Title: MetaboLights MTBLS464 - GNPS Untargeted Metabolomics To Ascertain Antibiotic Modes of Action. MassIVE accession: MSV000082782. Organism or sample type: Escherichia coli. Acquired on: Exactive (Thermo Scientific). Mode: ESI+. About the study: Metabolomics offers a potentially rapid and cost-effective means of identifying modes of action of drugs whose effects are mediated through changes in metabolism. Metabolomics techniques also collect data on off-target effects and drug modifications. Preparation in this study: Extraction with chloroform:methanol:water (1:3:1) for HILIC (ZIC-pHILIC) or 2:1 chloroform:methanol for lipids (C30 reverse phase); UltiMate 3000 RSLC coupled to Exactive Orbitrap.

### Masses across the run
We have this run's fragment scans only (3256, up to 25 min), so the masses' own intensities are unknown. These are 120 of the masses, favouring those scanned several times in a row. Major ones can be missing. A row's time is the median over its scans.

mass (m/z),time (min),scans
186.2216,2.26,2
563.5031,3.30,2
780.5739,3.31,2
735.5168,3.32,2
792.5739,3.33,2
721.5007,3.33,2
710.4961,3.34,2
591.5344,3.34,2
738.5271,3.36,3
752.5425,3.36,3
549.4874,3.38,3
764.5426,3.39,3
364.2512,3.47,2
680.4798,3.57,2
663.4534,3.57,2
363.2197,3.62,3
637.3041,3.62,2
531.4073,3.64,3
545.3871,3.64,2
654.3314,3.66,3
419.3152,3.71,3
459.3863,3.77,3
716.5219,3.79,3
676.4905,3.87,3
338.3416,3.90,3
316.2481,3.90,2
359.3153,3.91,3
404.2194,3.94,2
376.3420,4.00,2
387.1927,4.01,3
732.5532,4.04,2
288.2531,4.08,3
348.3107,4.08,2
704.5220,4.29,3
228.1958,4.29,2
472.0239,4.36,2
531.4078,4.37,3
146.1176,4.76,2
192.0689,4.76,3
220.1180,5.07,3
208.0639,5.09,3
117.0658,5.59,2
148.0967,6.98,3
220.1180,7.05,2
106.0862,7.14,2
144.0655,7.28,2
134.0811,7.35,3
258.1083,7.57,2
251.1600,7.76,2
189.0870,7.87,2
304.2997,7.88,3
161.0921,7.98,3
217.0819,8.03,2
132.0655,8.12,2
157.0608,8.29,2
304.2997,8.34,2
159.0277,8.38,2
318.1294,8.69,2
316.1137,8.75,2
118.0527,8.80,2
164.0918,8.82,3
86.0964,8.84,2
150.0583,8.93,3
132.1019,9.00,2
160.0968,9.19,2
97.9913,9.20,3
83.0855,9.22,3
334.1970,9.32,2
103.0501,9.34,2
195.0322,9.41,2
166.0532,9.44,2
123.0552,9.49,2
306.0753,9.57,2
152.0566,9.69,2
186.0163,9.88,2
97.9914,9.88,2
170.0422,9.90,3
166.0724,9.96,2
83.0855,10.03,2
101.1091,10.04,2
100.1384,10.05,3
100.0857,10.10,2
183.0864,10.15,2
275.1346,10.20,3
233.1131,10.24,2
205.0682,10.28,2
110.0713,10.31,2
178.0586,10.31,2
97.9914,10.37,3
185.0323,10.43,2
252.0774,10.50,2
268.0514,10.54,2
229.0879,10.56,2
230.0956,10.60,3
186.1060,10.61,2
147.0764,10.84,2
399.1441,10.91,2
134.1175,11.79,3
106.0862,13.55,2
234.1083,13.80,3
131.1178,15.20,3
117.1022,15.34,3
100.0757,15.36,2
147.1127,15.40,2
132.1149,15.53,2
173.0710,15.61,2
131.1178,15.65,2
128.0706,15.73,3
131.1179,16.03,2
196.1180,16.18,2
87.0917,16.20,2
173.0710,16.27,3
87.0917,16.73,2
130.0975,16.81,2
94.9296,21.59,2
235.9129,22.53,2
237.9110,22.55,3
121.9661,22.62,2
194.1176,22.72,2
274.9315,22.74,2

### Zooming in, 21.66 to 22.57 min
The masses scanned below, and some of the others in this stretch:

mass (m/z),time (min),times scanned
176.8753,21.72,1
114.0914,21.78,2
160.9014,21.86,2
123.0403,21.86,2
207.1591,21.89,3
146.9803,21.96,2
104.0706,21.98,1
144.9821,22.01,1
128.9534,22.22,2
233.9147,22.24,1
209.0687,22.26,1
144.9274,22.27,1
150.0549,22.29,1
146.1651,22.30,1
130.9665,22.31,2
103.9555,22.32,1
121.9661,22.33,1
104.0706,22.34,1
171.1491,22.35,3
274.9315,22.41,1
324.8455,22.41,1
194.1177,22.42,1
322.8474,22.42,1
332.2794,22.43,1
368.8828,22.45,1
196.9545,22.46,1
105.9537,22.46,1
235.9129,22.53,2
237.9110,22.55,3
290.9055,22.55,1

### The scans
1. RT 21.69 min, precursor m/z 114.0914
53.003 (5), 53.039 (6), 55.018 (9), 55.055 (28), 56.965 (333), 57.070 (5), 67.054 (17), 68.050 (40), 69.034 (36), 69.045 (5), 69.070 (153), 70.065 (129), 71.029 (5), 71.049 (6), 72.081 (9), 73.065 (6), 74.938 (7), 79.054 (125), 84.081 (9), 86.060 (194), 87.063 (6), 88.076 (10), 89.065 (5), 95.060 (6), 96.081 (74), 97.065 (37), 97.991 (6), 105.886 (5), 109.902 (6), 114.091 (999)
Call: Composition C6H12NO+; not identified further. Confidence 1.00.
Possible structures for C6H13NO2 [M+H-H2O]+ (probability): Aminocaproic acid, NCCCCCC(=O)O: 12%; 5-amino-3-methylpentanoic acid, CC(CCN)CC(=O)O: 3%; something else: 85%
Fragment ions: 55.055 = C4H7+ (loss of C2H5NO); 67.054 = C5H7+ (loss of CH5NO); 68.050 = C4H6N+ (loss of C2H6O); 69.034 = C4H5O+ (loss of C2H7N); 69.070 = C5H9+ (loss of CH3NO); 70.065 = C4H8N+ (loss of C2H4O); 79.054 = C6H7+ (loss of H2O + NH3); 86.060 = C4H8NO+ (loss of C2H4); 96.081 = C6H10N+ (loss of H2O); 97.065 = C6H9O+ (loss of NH3); 114.091 = C6H12NO+ precursor

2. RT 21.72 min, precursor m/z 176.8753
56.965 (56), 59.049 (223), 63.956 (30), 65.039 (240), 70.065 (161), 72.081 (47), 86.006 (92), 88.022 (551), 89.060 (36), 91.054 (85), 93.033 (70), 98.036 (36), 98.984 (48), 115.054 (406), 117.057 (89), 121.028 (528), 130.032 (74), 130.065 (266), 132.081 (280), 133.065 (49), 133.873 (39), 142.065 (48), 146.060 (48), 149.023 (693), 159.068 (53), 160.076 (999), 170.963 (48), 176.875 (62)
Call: No annotation.

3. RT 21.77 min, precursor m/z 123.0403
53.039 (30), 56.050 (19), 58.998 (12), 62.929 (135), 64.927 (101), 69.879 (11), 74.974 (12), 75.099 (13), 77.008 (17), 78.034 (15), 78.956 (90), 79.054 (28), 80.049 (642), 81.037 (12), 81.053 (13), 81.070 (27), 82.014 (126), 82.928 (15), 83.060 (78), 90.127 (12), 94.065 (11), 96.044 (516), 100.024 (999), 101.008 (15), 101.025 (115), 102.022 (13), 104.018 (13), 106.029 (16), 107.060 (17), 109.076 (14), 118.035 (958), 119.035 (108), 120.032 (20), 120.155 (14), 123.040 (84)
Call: Unassigned.

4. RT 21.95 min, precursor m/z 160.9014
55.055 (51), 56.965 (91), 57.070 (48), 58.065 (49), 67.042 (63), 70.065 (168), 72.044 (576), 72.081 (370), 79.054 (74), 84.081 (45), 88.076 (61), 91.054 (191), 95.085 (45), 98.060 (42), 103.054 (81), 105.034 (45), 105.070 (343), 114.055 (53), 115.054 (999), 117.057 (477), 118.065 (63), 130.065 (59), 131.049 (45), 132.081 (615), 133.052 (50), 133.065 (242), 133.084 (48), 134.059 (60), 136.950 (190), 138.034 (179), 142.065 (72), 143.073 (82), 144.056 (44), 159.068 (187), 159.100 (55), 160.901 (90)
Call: Unknown.

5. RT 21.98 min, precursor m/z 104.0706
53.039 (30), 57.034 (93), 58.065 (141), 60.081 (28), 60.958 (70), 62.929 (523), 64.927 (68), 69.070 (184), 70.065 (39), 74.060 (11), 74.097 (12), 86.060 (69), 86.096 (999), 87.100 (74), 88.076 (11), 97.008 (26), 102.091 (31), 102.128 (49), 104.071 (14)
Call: Ion C4H10NO2+, likely [M+H]+ of C4H9NO2; structure open. Some main peaks are unassigned, so the spectrum may be mixed.

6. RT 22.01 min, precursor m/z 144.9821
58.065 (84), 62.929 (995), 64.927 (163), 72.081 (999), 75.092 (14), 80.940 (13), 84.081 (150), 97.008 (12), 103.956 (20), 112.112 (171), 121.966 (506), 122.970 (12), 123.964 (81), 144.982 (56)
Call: Likely inorganic or metal-containing ion. This scan alone may not settle the call. Confidence 0.78.

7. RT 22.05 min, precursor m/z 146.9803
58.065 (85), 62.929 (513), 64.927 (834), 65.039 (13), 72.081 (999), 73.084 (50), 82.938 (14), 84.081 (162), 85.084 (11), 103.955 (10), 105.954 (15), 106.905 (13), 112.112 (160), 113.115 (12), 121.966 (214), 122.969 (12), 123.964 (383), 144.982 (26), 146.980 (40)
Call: Unknown.

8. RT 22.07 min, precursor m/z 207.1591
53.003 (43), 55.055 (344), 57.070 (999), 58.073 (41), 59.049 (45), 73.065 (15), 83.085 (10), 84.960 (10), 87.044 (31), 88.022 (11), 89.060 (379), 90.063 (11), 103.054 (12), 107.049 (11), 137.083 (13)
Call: Tentatively Triethylene glycol monobutyl ether, CCCCOCCOCCOCCO (C10H22O4, [M+H]+). Confidence 0.58. Likely class: Organooxygen compounds.
Possible structures for C10H22O4 [M+H]+ (probability): Triethylene glycol monobutyl ether, CCCCOCCOCCOCCO: 58%; something else: 42%
Fragment ions: 53.003 = C3HO+; 55.055 = C4H7+; 57.070 = C4H9+; 59.049 = C3H7O+; 89.060 = C4H9O2+

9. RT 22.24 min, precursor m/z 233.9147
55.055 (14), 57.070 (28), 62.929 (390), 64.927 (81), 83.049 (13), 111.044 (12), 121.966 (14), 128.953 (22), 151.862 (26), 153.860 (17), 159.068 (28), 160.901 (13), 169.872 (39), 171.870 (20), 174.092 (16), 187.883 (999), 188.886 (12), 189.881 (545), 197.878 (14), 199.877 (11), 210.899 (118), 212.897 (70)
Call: Likely inorganic or metal-containing ion. Confidence 0.80.

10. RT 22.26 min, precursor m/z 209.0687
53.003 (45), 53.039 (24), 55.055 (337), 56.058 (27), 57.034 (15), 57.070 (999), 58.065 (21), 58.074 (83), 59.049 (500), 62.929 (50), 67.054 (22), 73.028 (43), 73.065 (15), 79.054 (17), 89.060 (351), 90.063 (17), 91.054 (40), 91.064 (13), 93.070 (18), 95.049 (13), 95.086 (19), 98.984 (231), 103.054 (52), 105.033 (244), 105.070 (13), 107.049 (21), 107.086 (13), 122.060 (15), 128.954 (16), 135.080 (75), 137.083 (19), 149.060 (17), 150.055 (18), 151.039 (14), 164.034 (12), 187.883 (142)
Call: Ion C8H14KN2O2+, likely [M+K]+ of C8H14N2O2; structure open. Confidence 0.87. Likely class: Carboxylic acids and derivatives. Another ion of the same compound would help confirm this.
Fragment ions: 53.003 = C3HO+; 55.055 = C4H7+; 57.070 = C4H9+; 59.049 = C3H7O+; 73.028 = C3H5O2+; 91.054 = C7H7+; 98.984 = C2H4KO2+; 103.054 = C8H7+; 105.033 = C7H5O+

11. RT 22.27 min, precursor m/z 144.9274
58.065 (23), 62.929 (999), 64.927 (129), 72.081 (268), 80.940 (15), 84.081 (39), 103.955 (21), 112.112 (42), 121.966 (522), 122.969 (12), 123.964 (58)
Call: Likely inorganic or metal-containing ion. Confidence 0.80.

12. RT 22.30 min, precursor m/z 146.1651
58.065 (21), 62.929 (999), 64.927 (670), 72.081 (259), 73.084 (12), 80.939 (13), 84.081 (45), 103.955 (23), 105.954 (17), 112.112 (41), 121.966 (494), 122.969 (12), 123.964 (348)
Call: Composition C7H20N3+; not identified further. Some main peaks are unassigned, so the spectrum may be mixed.

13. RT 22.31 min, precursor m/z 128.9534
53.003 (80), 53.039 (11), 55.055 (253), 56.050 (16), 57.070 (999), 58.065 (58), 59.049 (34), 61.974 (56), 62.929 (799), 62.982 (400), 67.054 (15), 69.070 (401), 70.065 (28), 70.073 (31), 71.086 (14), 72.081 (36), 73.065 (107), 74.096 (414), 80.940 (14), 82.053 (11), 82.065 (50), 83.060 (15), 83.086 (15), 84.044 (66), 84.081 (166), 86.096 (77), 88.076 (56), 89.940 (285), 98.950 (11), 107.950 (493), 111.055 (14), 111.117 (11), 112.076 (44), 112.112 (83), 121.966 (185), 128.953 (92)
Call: No confident match or formula.

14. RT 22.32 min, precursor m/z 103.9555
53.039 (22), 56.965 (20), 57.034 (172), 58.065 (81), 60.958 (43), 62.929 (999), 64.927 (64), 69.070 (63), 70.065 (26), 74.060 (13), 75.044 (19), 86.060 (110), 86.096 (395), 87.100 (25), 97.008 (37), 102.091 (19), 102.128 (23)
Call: No confident match or formula.

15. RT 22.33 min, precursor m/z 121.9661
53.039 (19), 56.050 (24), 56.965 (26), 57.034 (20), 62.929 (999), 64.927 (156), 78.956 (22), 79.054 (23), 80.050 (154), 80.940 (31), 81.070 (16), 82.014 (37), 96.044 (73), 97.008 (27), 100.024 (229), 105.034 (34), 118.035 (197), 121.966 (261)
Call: No confident match or formula.

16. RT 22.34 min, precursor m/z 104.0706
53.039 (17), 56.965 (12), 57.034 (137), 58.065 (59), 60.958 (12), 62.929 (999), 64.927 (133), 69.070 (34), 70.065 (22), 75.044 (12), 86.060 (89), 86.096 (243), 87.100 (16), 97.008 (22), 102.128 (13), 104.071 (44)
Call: Composition C4H10NO2+; not identified further. Some main peaks are unassigned, so the spectrum may be mixed.

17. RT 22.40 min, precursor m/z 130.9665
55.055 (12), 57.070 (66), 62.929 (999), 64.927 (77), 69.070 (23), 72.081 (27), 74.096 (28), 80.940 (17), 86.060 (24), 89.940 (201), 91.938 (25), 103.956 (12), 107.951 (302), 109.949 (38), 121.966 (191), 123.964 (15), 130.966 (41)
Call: Reads as copper adduct ion (CuC3H4N2+). Confidence 0.96.

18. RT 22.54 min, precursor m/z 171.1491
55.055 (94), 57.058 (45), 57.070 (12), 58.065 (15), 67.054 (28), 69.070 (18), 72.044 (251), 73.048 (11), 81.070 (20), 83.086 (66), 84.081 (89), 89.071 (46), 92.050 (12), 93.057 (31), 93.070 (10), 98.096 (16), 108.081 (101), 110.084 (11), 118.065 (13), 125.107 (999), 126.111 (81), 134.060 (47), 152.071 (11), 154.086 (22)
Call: Best ion formula, uncertain: C9H19N2O+. The call may need more than this one scan. Confidence 0.74.
Fragment ions: 55.055 = C4H7+; 72.044 = C3H6NO+ (loss of C6H13N); 83.086 = C6H11+ (loss of C3H8N2O); 84.081 = C5H10N+ (loss of C4H9NO); 89.071 = C3H9N2O+ (loss of C6H10); 108.081 = C7H10N+; 125.107 = C7H13N2+ (loss of C2H6O)

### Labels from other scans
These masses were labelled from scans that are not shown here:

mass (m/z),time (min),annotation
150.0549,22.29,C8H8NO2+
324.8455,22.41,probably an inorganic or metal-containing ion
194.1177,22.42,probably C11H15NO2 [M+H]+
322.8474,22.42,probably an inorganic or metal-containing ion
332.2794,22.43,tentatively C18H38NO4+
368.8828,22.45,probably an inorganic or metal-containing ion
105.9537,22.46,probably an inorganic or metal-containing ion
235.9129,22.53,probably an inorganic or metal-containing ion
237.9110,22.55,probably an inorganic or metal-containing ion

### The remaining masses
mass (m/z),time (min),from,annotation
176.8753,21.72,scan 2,no label
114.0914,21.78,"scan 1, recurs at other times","C6H12NO+ (perhaps background, or a peak's tail)"
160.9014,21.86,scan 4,no label
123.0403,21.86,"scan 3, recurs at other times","no label (perhaps background, or a peak's tail)"
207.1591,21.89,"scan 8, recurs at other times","tentatively Triethylene glycol monobutyl ether, C10H22O4 [M+H]+, usually a lab contaminant (perhaps background, or a peak's tail)"
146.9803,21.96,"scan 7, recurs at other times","no label (perhaps background, or a peak's tail)"
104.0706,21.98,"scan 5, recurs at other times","probably C4H9NO2 [M+H]+ (the spectrum may be mixed) (perhaps background, or a peak's tail)"
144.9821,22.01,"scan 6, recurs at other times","probably an inorganic or metal-containing ion (perhaps background, or a peak's tail)"
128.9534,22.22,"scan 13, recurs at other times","no label (perhaps background, or a peak's tail)"
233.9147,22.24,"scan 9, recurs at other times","probably an inorganic or metal-containing ion (perhaps background, or a peak's tail)"
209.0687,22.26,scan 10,probably C8H14N2O2 [M+K]+
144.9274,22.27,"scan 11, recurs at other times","probably an inorganic or metal-containing ion (perhaps background, or a peak's tail)"
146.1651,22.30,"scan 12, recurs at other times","probably C7H20N3+ (the spectrum may be mixed) (perhaps background, or a peak's tail)"
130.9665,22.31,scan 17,probably a copper adduct ion
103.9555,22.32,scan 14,no label
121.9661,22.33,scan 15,no label
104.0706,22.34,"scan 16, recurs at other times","probably C4H10NO2+ (the spectrum may be mixed) (perhaps background, or a peak's tail)"
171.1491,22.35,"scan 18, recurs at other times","tentatively C9H19N2O+ (perhaps background, or a peak's tail)"
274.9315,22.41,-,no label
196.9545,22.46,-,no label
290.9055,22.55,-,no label